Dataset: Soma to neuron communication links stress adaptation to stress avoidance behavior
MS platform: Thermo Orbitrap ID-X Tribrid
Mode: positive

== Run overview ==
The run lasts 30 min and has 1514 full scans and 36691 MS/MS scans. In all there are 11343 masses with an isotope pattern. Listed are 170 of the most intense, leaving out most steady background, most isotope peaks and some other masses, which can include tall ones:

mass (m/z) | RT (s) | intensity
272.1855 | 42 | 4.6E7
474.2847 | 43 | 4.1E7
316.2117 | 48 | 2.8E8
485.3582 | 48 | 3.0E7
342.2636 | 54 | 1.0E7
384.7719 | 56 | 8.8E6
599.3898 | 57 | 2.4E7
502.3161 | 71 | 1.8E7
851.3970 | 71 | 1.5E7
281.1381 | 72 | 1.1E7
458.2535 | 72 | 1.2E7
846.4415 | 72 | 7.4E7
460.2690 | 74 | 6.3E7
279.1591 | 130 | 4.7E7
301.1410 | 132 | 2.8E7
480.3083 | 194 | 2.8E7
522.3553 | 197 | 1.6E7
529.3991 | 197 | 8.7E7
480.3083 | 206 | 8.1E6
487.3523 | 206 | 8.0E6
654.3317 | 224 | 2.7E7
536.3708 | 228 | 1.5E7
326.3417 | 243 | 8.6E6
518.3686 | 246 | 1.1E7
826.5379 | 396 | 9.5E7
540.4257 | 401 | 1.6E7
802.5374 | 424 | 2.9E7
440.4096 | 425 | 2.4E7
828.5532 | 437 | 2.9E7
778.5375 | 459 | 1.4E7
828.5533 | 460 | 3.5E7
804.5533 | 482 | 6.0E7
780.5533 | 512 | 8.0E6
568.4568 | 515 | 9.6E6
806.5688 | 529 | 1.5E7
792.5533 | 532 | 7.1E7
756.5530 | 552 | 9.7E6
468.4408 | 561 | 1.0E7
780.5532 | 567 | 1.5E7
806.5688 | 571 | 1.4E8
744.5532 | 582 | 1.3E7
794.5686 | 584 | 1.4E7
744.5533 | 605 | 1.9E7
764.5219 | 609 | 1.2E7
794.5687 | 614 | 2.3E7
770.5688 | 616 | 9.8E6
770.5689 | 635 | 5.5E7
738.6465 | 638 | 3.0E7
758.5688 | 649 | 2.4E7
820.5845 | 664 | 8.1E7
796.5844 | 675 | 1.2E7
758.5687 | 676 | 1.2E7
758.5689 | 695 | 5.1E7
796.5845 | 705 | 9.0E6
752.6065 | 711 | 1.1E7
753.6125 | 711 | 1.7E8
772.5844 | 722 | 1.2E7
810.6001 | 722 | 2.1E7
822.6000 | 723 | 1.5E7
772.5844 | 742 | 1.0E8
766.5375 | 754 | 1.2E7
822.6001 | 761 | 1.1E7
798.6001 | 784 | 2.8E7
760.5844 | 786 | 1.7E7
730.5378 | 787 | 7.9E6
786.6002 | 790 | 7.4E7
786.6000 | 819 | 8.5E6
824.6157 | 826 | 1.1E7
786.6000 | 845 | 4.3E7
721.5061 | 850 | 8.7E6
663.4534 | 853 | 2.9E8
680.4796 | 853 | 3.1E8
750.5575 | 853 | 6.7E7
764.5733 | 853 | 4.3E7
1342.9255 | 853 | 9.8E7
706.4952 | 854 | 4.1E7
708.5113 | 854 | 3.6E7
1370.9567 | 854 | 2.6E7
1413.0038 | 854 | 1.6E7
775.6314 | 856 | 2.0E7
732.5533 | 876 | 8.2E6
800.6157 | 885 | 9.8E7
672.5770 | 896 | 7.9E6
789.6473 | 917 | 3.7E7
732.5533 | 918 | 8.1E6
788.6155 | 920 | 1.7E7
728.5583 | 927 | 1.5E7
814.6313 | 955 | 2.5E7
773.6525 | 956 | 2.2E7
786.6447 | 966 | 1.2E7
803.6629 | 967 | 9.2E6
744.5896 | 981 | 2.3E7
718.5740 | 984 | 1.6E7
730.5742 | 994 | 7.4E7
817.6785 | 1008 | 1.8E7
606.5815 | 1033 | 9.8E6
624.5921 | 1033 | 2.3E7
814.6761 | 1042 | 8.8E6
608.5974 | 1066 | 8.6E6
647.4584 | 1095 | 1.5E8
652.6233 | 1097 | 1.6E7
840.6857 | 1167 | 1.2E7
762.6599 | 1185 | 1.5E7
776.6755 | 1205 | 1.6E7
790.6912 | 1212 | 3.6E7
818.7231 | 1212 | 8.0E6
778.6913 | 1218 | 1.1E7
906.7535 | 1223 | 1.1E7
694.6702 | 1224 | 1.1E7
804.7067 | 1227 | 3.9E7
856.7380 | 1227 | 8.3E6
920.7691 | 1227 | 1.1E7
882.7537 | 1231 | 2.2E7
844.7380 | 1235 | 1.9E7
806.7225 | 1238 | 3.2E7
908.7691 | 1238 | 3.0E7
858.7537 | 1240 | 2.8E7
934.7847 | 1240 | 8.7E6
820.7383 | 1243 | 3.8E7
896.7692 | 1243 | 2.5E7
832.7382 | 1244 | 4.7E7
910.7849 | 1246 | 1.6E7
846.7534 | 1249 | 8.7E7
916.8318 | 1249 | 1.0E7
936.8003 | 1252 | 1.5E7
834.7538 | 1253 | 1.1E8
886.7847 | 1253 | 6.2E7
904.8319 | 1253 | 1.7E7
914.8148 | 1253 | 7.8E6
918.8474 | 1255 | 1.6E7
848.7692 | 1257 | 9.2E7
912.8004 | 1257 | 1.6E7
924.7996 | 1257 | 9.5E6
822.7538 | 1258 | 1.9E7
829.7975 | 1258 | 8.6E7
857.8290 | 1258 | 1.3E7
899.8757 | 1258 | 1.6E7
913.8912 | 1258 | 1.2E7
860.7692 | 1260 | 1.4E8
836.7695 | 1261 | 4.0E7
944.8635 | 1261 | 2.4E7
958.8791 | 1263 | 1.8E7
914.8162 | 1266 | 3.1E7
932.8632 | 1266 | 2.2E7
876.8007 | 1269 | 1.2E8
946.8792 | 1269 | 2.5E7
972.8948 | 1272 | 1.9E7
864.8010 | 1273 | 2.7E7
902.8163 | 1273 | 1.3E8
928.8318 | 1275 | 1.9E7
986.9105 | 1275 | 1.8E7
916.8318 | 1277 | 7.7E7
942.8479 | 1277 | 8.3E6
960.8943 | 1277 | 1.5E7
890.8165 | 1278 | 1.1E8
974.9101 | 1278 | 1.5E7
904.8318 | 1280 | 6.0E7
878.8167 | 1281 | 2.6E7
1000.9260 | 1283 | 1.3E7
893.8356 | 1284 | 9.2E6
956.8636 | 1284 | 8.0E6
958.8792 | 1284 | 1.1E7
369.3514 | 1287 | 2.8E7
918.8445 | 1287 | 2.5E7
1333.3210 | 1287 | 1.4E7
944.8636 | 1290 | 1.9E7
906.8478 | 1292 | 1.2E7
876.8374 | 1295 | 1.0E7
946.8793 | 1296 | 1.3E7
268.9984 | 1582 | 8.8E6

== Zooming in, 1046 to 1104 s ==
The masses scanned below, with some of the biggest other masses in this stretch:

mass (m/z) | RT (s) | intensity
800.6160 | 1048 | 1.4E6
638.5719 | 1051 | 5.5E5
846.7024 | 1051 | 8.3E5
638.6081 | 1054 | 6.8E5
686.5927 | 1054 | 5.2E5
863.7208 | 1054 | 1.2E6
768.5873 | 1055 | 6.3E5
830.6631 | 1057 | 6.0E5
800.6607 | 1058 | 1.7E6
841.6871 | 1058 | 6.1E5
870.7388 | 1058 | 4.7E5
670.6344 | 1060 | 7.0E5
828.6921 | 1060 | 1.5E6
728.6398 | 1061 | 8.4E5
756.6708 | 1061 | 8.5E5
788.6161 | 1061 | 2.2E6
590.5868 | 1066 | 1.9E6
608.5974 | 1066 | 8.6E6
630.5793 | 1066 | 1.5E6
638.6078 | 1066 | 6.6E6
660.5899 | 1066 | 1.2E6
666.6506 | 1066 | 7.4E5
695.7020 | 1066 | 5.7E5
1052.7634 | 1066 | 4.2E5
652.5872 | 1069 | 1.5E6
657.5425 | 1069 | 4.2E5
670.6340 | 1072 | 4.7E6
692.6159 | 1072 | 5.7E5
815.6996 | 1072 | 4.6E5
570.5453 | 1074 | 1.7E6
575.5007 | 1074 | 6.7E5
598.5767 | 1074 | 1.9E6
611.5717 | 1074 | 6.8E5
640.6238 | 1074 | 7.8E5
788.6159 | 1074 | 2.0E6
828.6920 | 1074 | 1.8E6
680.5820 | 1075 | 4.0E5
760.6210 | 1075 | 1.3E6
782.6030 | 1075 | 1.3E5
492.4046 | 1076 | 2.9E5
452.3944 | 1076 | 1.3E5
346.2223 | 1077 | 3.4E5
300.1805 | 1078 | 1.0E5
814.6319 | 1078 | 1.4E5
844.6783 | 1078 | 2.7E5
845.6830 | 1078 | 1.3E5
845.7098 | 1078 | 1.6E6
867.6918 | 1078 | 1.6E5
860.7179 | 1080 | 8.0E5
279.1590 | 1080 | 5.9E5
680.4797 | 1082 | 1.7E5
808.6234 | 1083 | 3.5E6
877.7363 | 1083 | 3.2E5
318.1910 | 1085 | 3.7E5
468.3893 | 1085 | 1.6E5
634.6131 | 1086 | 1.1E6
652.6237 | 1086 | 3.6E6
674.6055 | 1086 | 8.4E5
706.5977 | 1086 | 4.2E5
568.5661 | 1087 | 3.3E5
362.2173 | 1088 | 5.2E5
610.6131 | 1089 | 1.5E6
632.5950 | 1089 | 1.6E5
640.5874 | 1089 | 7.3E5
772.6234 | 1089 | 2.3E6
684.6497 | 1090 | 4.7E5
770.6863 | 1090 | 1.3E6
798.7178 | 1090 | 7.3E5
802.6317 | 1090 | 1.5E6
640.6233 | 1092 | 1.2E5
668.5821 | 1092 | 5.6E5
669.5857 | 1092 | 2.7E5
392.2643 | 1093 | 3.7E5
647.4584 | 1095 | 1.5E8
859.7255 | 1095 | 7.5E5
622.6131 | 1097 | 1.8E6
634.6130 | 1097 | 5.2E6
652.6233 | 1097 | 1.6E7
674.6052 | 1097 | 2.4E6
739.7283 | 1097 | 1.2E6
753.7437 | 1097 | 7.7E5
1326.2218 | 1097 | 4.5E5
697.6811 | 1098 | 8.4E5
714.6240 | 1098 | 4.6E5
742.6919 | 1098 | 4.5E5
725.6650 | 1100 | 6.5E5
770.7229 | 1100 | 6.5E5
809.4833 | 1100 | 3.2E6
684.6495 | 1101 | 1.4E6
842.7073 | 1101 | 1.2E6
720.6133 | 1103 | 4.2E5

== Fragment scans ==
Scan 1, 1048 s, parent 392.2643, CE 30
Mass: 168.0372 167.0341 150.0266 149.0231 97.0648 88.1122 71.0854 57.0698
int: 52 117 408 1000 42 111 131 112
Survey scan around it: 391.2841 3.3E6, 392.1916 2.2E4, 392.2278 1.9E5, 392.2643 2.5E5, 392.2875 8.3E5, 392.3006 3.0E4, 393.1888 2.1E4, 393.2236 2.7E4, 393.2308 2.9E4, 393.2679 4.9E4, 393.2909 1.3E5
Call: Ion formula probably C19H38NO7+. Another ion of the same compound would help confirm this. The spectrum may be mixed.
Fragment ions: 57.0698 C4H9+; 71.0854 C5H11+; 88.1122 C5H14N+; 97.0648 C6H9O+; 149.0231 C8H5O3+; 167.0341 C8H7O4+

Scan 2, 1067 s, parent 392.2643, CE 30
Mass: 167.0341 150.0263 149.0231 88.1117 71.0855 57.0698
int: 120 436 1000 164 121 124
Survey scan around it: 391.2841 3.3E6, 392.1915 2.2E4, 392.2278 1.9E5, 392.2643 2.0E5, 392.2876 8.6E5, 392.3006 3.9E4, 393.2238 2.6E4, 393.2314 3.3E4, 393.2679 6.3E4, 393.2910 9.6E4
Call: Ion formula probably C19H38NO7+. Another ion of the same compound would help confirm this. The spectrum may be mixed.
Fragment ions: 57.0698 C4H9+; 71.0855 C5H11+; 88.1117 C5H14N+; 149.0231 C8H5O3+; 167.0341 C8H7O4+

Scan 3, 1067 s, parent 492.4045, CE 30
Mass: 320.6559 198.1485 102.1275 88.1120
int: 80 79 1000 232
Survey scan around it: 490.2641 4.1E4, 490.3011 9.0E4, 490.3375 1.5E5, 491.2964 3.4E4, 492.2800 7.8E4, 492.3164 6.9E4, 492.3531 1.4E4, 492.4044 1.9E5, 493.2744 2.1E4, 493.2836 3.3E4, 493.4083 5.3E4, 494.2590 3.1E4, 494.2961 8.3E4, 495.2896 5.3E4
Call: Ion formula probably C30H54NO4+.
Fragment ions: 88.1120 C5H14N+; 102.1275 C6H16N+; 198.1485 C11H20NO2+

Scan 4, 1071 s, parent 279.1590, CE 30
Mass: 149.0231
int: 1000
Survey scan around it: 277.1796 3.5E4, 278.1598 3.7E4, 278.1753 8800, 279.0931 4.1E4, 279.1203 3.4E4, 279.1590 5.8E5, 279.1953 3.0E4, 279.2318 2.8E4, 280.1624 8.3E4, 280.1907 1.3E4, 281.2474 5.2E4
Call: Composition C16H23O4+; not identified further.
Fragment ions: 149.0231 C8H5O3+
Candidates for C16H22O4 [M+H]+, with the chance of each: Dibutyl phthalate, CCCCOC(=O)c1ccccc1C(=O)OCCCC: 0.26; Diisobutyl phthalate, CC(C)COC(=O)c1ccccc1C(=O)OCC(C)C: 0.06; Octyl hydrogen phthalate, CCCCCCCCOC(=O)c1ccccc1C(=O)O: 0.05; none of these: 0.63

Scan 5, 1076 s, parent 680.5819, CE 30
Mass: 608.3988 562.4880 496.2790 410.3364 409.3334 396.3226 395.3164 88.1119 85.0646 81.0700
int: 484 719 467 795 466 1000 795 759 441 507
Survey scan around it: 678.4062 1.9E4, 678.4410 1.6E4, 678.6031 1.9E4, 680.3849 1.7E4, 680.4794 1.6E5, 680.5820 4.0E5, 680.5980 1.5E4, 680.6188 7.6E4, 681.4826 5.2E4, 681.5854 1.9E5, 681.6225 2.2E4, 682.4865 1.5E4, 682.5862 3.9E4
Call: Ion formula probably C41H78NO6+.

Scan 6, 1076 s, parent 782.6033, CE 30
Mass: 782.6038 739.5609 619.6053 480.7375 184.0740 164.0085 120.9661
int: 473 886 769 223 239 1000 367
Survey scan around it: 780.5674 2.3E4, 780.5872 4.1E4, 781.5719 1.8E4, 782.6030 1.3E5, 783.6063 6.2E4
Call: Likely the lipid PE O-38:1 (C43H86NO7P, [M+Na]+).
Fragment ions: 164.0085 C2H8NNaO4P+; 739.5609 C41H81NaO7P+ (C2H5N lost); 782.6038 precursor

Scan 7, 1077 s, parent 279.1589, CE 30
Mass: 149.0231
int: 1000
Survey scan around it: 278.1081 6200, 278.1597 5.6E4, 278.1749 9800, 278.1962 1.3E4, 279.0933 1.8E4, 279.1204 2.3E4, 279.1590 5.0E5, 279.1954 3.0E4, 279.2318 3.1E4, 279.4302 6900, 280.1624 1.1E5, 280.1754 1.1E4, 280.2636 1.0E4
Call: Likely formula C16H22O4 ([M+H]+, ion C16H23O4+). This scan alone may not settle the call.
Fragment ions: 149.0231 C8H5O3+
Candidates for C16H22O4 [M+H]+, with the chance of each: Dibutyl phthalate, CCCCOC(=O)c1ccccc1C(=O)OCCCC: 0.29; Diisobutyl phthalate, CC(C)COC(=O)c1ccccc1C(=O)OCC(C)C: 0.12; Octyl hydrogen phthalate, CCCCCCCCOC(=O)c1ccccc1C(=O)O: 0.03; none of these: 0.56

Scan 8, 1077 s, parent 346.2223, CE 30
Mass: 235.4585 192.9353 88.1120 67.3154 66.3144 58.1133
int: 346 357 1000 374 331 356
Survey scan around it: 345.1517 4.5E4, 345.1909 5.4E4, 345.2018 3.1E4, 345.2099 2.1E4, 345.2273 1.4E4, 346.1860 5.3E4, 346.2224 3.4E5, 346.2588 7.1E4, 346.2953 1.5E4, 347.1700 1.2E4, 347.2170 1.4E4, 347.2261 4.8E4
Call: Composition C17H32NO6+; not identified further. This scan alone may not settle the call. Much of the strong signal is not assigned to this ion.

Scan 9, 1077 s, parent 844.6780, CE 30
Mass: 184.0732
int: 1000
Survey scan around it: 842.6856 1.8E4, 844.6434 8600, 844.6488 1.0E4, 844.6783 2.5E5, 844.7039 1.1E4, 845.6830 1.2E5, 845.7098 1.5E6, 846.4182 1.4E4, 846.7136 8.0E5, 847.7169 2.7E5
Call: Likely formula C48H94NO8P ([M+H]+, ion C48H95NO8P+). Likely class: Glycerophospholipids.
Fragment ions: 184.0732 C5H15NO4P+

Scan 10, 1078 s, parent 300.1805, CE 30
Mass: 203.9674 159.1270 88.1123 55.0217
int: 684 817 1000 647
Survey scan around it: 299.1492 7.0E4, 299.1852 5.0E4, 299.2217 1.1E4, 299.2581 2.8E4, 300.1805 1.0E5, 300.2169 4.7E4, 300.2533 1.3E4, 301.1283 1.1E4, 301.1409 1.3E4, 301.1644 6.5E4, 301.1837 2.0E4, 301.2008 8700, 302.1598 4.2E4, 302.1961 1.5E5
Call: Ion formula probably C15H26NO5+. Much of the strong signal is not assigned to this ion.

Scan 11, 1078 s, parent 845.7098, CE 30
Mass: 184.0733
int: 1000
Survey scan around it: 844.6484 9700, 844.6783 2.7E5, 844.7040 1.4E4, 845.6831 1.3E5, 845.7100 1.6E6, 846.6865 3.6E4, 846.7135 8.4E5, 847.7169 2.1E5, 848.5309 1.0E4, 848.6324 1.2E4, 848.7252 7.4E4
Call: Ion formula probably C48H98N2O7P+.
Fragment ions: 184.0733 C5H15NO4P+

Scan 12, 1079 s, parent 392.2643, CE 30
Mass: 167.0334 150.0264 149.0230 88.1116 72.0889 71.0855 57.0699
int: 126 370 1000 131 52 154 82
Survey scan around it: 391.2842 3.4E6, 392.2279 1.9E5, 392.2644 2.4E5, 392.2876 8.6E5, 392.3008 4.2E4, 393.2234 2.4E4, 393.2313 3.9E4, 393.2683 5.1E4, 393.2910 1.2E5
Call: Ion formula probably C19H38NO7+. Another ion of the same compound would help confirm this. The spectrum may be mixed.
Fragment ions: 57.0699 C4H9+; 71.0855 C5H11+; 88.1116 C5H14N+; 149.0230 C8H5O3+; 167.0334 C8H7O4+

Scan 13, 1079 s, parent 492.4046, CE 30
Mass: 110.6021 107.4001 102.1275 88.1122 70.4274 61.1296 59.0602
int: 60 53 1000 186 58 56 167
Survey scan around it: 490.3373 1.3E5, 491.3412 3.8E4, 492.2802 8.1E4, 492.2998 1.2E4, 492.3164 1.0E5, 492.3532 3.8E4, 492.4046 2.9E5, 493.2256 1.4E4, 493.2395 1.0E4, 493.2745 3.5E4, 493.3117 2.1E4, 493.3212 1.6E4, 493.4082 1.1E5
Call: Ion formula probably C30H54NO4+.
Fragment ions: 88.1122 C5H14N+; 102.1275 C6H16N+

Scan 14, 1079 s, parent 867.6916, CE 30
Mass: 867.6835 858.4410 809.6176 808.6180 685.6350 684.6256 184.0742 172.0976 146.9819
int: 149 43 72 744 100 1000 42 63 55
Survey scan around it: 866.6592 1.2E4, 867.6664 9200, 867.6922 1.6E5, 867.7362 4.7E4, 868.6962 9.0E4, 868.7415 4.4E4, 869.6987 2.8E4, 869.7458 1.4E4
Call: Likely the lipid SM 43:1;O3 (C48H97N2O7P, [M+Na]+).
Fragment ions: 146.9819 C2H5NaO4P+; 684.6256 C43H83NNaO3+; 808.6180 C45H88NNaO7P+ (C3H9N lost); 867.6835 precursor

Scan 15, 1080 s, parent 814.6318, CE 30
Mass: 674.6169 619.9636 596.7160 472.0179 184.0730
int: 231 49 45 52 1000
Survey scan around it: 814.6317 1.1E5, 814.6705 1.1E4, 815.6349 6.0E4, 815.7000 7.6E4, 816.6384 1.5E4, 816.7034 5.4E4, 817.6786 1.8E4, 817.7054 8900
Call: [M+H]+ of PC 38:2, C46H88NO8P (rule-based lipid annotation).
Fragment ions: 184.0730 C5H15NO4P+

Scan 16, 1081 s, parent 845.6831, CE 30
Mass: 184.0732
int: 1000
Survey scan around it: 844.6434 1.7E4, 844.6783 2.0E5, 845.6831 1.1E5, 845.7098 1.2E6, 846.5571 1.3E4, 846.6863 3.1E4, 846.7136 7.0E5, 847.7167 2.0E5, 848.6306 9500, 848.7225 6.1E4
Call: Likely the lipid PC 40:1 (C48H94NO8P, [M+H]+). What was isolated is the M+1 isotope of that ion. The spectrum may be mixed.

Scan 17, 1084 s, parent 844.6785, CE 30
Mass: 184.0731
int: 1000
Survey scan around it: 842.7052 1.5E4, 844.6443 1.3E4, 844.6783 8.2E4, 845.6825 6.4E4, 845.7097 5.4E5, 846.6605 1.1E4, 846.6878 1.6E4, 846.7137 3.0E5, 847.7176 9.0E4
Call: Likely formula C48H94NO8P ([M+H]+, ion C48H95NO8P+).
Fragment ions: 184.0731 C5H15NO4P+

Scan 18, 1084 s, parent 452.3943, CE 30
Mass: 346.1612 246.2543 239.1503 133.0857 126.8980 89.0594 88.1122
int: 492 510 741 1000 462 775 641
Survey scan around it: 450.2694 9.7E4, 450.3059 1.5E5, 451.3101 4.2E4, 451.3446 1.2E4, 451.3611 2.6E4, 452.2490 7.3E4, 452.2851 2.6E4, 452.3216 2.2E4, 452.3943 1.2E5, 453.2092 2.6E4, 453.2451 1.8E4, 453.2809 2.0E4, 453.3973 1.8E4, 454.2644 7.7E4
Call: Ion formula probably C24H54NO6+. The spectrum may be mixed.

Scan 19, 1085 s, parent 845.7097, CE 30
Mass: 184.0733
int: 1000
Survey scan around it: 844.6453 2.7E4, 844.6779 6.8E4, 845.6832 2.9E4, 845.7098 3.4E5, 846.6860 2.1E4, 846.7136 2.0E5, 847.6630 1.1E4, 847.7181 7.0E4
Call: Comes out with scan 14, and together they fit one molecule, C48H97N2O7P, as [M+Na]+ there and [M+H]+ here. So this ion is probably C48H98N2O7P+.
Fragment ions: 184.0733 C5H15NO4P+

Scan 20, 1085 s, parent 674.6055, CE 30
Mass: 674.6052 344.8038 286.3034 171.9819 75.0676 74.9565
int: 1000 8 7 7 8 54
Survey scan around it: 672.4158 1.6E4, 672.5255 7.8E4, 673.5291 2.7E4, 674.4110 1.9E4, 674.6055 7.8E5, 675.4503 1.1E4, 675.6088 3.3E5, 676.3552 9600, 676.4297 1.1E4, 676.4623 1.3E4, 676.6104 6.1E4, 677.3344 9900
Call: Composition C41H81NNaO4+; not identified further. Another ion of the same compound would help confirm this.

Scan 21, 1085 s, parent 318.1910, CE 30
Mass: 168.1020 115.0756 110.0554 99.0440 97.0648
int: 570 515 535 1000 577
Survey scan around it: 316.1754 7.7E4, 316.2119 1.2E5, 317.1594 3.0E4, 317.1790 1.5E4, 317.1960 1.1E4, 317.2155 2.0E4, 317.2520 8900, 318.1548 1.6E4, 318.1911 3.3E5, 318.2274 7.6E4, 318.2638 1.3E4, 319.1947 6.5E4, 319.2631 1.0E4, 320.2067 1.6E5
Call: Ion formula probably C15H28NO6+. This scan alone may not settle the call.
Fragment ions: 97.0648 C6H9O+; 99.0440 C5H7O2+; 115.0756 C6H11O2+; 168.1020 C9H14NO2+

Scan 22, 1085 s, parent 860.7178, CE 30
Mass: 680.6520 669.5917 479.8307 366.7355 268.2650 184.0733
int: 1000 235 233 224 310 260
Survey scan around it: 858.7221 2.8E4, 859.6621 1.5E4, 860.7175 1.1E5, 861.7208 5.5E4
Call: Likely the lipid HexCer 43:0;O4 (C49H97NO10, [M+H]+).
Fragment ions: 680.6520 C43H86NO4+

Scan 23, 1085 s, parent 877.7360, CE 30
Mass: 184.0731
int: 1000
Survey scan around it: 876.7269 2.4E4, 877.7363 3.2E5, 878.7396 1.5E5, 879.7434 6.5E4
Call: Composition C49H102N2O8P+; not identified further.
Fragment ions: 184.0731 C5H15NO4P+

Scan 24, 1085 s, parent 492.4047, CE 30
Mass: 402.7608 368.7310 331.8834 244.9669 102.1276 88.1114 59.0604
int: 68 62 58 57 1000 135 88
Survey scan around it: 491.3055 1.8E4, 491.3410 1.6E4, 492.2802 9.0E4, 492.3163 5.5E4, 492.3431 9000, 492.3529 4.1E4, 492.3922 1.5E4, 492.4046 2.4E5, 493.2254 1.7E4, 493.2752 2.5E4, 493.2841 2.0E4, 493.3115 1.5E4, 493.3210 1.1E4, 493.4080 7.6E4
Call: Ion formula probably C30H54NO4+.
Fragment ions: 88.1114 C5H14N+; 102.1276 C6H16N+

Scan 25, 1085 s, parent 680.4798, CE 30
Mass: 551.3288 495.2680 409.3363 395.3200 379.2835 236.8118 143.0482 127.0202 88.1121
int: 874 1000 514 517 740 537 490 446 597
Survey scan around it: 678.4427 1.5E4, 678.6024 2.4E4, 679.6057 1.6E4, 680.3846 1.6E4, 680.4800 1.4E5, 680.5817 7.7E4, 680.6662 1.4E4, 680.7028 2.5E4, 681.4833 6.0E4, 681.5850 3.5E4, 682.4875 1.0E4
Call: Composition C42H67NO4P+; not identified further. Another ion of the same compound would help confirm this.

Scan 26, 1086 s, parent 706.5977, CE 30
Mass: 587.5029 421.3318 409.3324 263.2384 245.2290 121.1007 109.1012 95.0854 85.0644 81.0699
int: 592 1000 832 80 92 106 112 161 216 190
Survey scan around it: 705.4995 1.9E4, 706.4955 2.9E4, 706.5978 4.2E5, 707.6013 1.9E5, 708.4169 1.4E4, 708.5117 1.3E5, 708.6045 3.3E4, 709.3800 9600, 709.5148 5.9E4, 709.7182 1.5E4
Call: Ion formula probably C43H80NO6+.
Fragment ions: 81.0699 C6H9+; 85.0644 C5H9O+; 95.0854 C7H11+; 109.1012 C8H13+; 121.1007 C9H13+; 421.3318 C26H45O4+; 587.5029 C38H67O4+

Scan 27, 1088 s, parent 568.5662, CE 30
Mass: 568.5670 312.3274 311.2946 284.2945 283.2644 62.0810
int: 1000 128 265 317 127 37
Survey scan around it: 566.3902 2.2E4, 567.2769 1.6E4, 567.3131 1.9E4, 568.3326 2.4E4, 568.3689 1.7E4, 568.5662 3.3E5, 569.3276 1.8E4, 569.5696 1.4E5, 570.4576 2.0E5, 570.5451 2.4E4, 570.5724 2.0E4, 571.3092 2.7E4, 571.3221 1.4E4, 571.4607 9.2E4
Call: Composition C36H74NO3+; not identified further. Likely class: Fatty Acyls.
Fragment ions: 284.2945 C18H38NO+; 311.2946 C20H39O2+; 568.5670 precursor

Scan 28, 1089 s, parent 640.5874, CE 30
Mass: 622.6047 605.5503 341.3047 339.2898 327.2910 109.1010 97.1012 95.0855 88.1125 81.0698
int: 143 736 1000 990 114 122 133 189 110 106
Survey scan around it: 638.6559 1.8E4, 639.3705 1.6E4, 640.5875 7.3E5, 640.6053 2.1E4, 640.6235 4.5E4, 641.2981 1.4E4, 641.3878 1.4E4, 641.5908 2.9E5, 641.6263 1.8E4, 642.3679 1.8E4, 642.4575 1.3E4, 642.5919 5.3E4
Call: Composition C39H78NO5+; not identified further.
Fragment ions: 81.0698 C6H9+; 95.0855 C7H11+; 97.1012 C7H13+; 109.1010 C8H13+; 327.2910 C23H37N+•; 339.2898 C21H39O3+; 341.3047 C21H41O3+; 605.5503 C39H73O4+ (H2O + NH3 lost)

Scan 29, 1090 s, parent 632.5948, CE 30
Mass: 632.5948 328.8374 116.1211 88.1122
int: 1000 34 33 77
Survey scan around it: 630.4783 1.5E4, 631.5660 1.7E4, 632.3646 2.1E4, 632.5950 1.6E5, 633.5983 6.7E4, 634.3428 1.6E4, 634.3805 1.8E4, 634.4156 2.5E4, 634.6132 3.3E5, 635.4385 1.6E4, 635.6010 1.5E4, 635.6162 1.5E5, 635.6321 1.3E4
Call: Lipid Cer 39:0;O2 (C39H79NO3, [M+Na]+); chains and positions are not fixed. Another ion of the same compound would help confirm this.
Fragment ions: 88.1122 C5H14N+; 632.5948 precursor

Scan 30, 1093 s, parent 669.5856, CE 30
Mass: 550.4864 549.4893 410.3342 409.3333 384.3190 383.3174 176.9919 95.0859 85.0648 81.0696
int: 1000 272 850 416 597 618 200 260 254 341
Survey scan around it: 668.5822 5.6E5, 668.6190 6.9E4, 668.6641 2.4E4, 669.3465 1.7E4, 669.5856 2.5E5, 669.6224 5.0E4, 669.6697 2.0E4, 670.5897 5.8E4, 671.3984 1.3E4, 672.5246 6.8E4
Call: Composition C40H78NO6+; not identified further. What was isolated is the M+1 isotope of that ion.

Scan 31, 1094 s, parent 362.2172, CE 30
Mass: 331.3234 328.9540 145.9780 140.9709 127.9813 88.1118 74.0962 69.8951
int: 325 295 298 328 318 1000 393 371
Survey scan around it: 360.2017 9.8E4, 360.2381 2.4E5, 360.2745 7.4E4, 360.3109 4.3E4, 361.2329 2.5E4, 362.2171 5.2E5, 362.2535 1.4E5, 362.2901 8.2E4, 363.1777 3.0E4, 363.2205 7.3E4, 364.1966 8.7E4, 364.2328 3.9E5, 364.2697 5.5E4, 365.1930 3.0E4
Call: Ion formula probably C17H32NO7+. This scan alone may not settle the call. Much of the strong signal is not assigned to this ion.

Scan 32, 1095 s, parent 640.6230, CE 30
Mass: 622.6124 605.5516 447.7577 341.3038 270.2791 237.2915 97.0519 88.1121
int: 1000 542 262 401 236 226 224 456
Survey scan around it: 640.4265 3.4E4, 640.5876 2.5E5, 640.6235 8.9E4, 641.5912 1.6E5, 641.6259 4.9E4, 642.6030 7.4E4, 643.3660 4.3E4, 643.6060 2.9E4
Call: Ion formula probably C40H82NO4+. The spectrum may be mixed.
Fragment ions: 88.1121 C5H14N+; 270.2791 C17H36NO+; 341.3038 C21H41O3+; 622.6124 C40H80NO3+ (H2O lost)

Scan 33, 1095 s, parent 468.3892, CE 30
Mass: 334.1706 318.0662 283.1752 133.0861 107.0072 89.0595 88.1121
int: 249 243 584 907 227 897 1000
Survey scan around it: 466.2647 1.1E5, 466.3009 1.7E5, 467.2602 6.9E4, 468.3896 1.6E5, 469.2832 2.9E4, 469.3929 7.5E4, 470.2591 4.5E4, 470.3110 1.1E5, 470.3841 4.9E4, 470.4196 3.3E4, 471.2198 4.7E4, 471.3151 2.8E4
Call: Ion formula probably C24H54NO7+.
Fragment ions: 283.1752 C12H27O7+

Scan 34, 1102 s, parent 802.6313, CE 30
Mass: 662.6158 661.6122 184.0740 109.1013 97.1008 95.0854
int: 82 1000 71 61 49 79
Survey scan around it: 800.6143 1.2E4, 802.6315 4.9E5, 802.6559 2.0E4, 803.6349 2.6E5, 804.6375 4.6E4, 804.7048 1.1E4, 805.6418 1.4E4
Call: Composition C45H89NO8P+; not identified further. Likely class: Glycerophospholipids.
Fragment ions: 95.0854 C7H11+; 97.1008 C7H13+; 109.1013 C8H13+; 661.6122 C43H81O4+

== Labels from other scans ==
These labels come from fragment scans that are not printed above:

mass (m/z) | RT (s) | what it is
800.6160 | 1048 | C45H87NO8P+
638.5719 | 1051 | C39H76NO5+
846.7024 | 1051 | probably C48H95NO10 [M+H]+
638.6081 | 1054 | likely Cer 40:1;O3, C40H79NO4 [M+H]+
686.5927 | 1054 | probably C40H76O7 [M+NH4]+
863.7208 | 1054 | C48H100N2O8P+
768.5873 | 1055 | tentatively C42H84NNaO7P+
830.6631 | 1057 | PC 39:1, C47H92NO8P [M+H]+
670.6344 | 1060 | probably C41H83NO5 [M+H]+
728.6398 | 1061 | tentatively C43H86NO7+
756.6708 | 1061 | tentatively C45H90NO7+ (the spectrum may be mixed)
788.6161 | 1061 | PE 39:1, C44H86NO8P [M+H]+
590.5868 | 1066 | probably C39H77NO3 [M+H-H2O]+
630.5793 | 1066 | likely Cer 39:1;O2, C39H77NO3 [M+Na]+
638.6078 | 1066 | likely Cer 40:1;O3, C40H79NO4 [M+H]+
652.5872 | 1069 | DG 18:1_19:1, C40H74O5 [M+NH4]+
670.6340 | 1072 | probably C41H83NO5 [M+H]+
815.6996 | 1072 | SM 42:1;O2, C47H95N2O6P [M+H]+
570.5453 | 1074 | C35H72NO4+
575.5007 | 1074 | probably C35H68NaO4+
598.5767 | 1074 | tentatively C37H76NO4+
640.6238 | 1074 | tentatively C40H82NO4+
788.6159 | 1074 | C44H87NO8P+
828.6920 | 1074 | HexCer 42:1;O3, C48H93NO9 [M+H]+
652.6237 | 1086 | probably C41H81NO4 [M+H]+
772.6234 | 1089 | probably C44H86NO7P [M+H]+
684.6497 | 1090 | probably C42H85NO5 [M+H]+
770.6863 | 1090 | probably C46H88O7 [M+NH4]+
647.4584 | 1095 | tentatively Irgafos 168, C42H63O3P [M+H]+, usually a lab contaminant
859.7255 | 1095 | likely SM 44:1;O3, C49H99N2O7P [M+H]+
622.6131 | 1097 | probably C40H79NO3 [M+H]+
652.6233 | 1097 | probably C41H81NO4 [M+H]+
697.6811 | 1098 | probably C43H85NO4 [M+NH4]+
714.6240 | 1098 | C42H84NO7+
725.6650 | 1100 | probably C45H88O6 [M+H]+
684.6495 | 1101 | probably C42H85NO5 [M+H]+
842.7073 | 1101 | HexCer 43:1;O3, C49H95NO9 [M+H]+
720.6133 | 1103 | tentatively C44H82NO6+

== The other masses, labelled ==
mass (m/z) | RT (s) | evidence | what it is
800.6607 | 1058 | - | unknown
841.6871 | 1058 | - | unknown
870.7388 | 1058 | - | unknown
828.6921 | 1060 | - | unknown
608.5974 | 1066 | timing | probably [M+H]+ of the molecule that gives 630.5793 (likely Cer 39:1;O2)
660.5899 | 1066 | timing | probably [M+Na]+ of the molecule that gives 638.6078 (likely Cer 40:1;O3)
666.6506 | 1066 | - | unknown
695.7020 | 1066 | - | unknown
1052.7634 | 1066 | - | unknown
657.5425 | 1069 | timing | probably [M+Na]+ of the molecule that gives 652.5872 (DG 18:1_19:1)
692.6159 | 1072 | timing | probably [M+Na]+ of the molecule that gives 670.6340 (C41H83NO5)
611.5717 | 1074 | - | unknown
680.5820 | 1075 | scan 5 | tentatively C41H78NO6+
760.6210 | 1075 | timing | probably [M+H]+ of the molecule that gives 782.6030 (likely PE O-38:1)
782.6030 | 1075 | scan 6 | likely PE O-38:1, C43H86NO7P [M+Na]+
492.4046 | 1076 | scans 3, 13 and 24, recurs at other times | tentatively C30H54NO4+ (perhaps background, or a peak's tail)
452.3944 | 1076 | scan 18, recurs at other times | tentatively C24H54NO6+ (the spectrum may be mixed) (perhaps background, or a peak's tail)
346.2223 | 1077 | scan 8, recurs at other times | probably C17H32NO6+ (the spectrum may be mixed) (perhaps background, or a peak's tail)
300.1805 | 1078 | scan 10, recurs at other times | tentatively C15H26NO5+ (the spectrum may be mixed) (perhaps background, or a peak's tail)
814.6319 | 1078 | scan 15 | PC 38:2, C46H88NO8P [M+H]+
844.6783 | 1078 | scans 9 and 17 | probably C48H94NO8P [M+H]+
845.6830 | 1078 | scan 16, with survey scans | probably an isotope peak of 844.6783
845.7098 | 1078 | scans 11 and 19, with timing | probably [M+H]+ of the molecule that gives 867.6918 (likely SM 43:1;O3)
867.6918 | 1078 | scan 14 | likely SM 43:1;O3, C48H97N2O7P [M+Na]+
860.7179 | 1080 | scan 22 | likely HexCer 43:0;O4, C49H97NO10 [M+H]+
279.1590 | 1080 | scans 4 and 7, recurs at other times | probably C16H22O4 [M+H]+ (perhaps background, or a peak's tail)
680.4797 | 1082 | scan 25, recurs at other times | probably C42H67NO4P+ (perhaps background, or a peak's tail)
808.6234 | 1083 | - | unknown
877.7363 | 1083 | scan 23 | C49H102N2O8P+
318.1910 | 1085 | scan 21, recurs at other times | tentatively C15H28NO6+ (perhaps background, or a peak's tail)
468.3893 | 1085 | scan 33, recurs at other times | tentatively C24H54NO7+ (perhaps background, or a peak's tail)
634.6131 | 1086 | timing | probably [M+H-H2O]+ of the molecule that gives 652.6237 (C41H81NO4)
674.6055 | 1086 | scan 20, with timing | probably [M+Na]+ of the molecule that gives 652.6237 (C41H81NO4)
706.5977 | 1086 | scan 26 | tentatively C43H80NO6+
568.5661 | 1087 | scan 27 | C36H74NO3+
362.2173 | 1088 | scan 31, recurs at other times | tentatively C17H32NO7+ (the spectrum may be mixed) (perhaps background, or a peak's tail)
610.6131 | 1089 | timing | probably [M+H]+ of the molecule that gives 632.5950 (likely Cer 39:0;O2)
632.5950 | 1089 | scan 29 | likely Cer 39:0;O2, C39H79NO3 [M+Na]+
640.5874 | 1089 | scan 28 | C39H78NO5+
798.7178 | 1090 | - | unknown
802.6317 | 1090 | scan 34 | C45H89NO8P+
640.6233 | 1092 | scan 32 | tentatively C40H82NO4+ (the spectrum may be mixed)
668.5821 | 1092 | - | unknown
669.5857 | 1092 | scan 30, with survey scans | probably an isotope peak of 668.5821
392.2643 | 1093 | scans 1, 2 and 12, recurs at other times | tentatively C19H38NO7+ (the spectrum may be mixed) (perhaps background, or a peak's tail)
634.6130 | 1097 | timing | probably [M+H-H2O]+ of the molecule that gives 652.6233 (C41H81NO4)
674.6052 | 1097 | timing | probably [M+Na]+ of the molecule that gives 652.6233 (C41H81NO4)
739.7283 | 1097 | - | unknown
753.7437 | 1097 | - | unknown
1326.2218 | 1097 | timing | probably [2M+Na]+ of the molecule that gives 652.6233 (C41H81NO4)
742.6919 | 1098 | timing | probably [M+NH4]+ of the molecule that gives 725.6650 (C45H88O6)
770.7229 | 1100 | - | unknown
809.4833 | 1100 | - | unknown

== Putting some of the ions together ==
- At 1066 s, 2 masses probably come from one molecule, likely Cer 40:1;O3 (C40H79NO4): 638.6078 [M+H]+ and 660.5899 [M+Na]+.
- At 1066 s, 2 masses probably come from one molecule, likely Cer 39:1;O2 (C39H77NO3): 630.5793 [M+Na]+ and 608.5974 [M+H]+.
- At 1069 s, 2 masses probably come from one molecule, DG 18:1_19:1 (C40H74O5): 652.5872 [M+NH4]+ and 657.5425 [M+Na]+.
- At 1072 s, 2 masses probably come from one molecule, C41H83NO5: 670.6340 [M+H]+ and 692.6159 [M+Na]+.
- At 1075 s, 2 masses probably come from one molecule, likely PE O-38:1 (C43H86NO7P): 782.6030 [M+Na]+ and 760.6210 [M+H]+.
- At 1078 s, 2 masses probably come from one molecule, likely SM 43:1;O3 (C48H97N2O7P): 867.6918 [M+Na]+ and 845.7098 [M+H]+.
- At 1086 s, 3 masses probably come from one molecule, C41H81NO4: 652.6237 [M+H]+, 674.6055 [M+Na]+ and 634.6131 [M+H-H2O]+.
- At 1089 s, 2 masses probably come from one molecule, likely Cer 39:0;O2 (C39H79NO3): 632.5950 [M+Na]+ and 610.6131 [M+H]+.
- At 1097 s, 4 masses probably come from one molecule, C41H81NO4: 652.6233 [M+H]+, 674.6052 [M+Na]+, 634.6130 [M+H-H2O]+ and 1326.2218 [2M+Na]+.
- At 1100 s, 2 masses probably come from one molecule, C45H88O6: 725.6650 [M+H]+ and 742.6919 [M+NH4]+.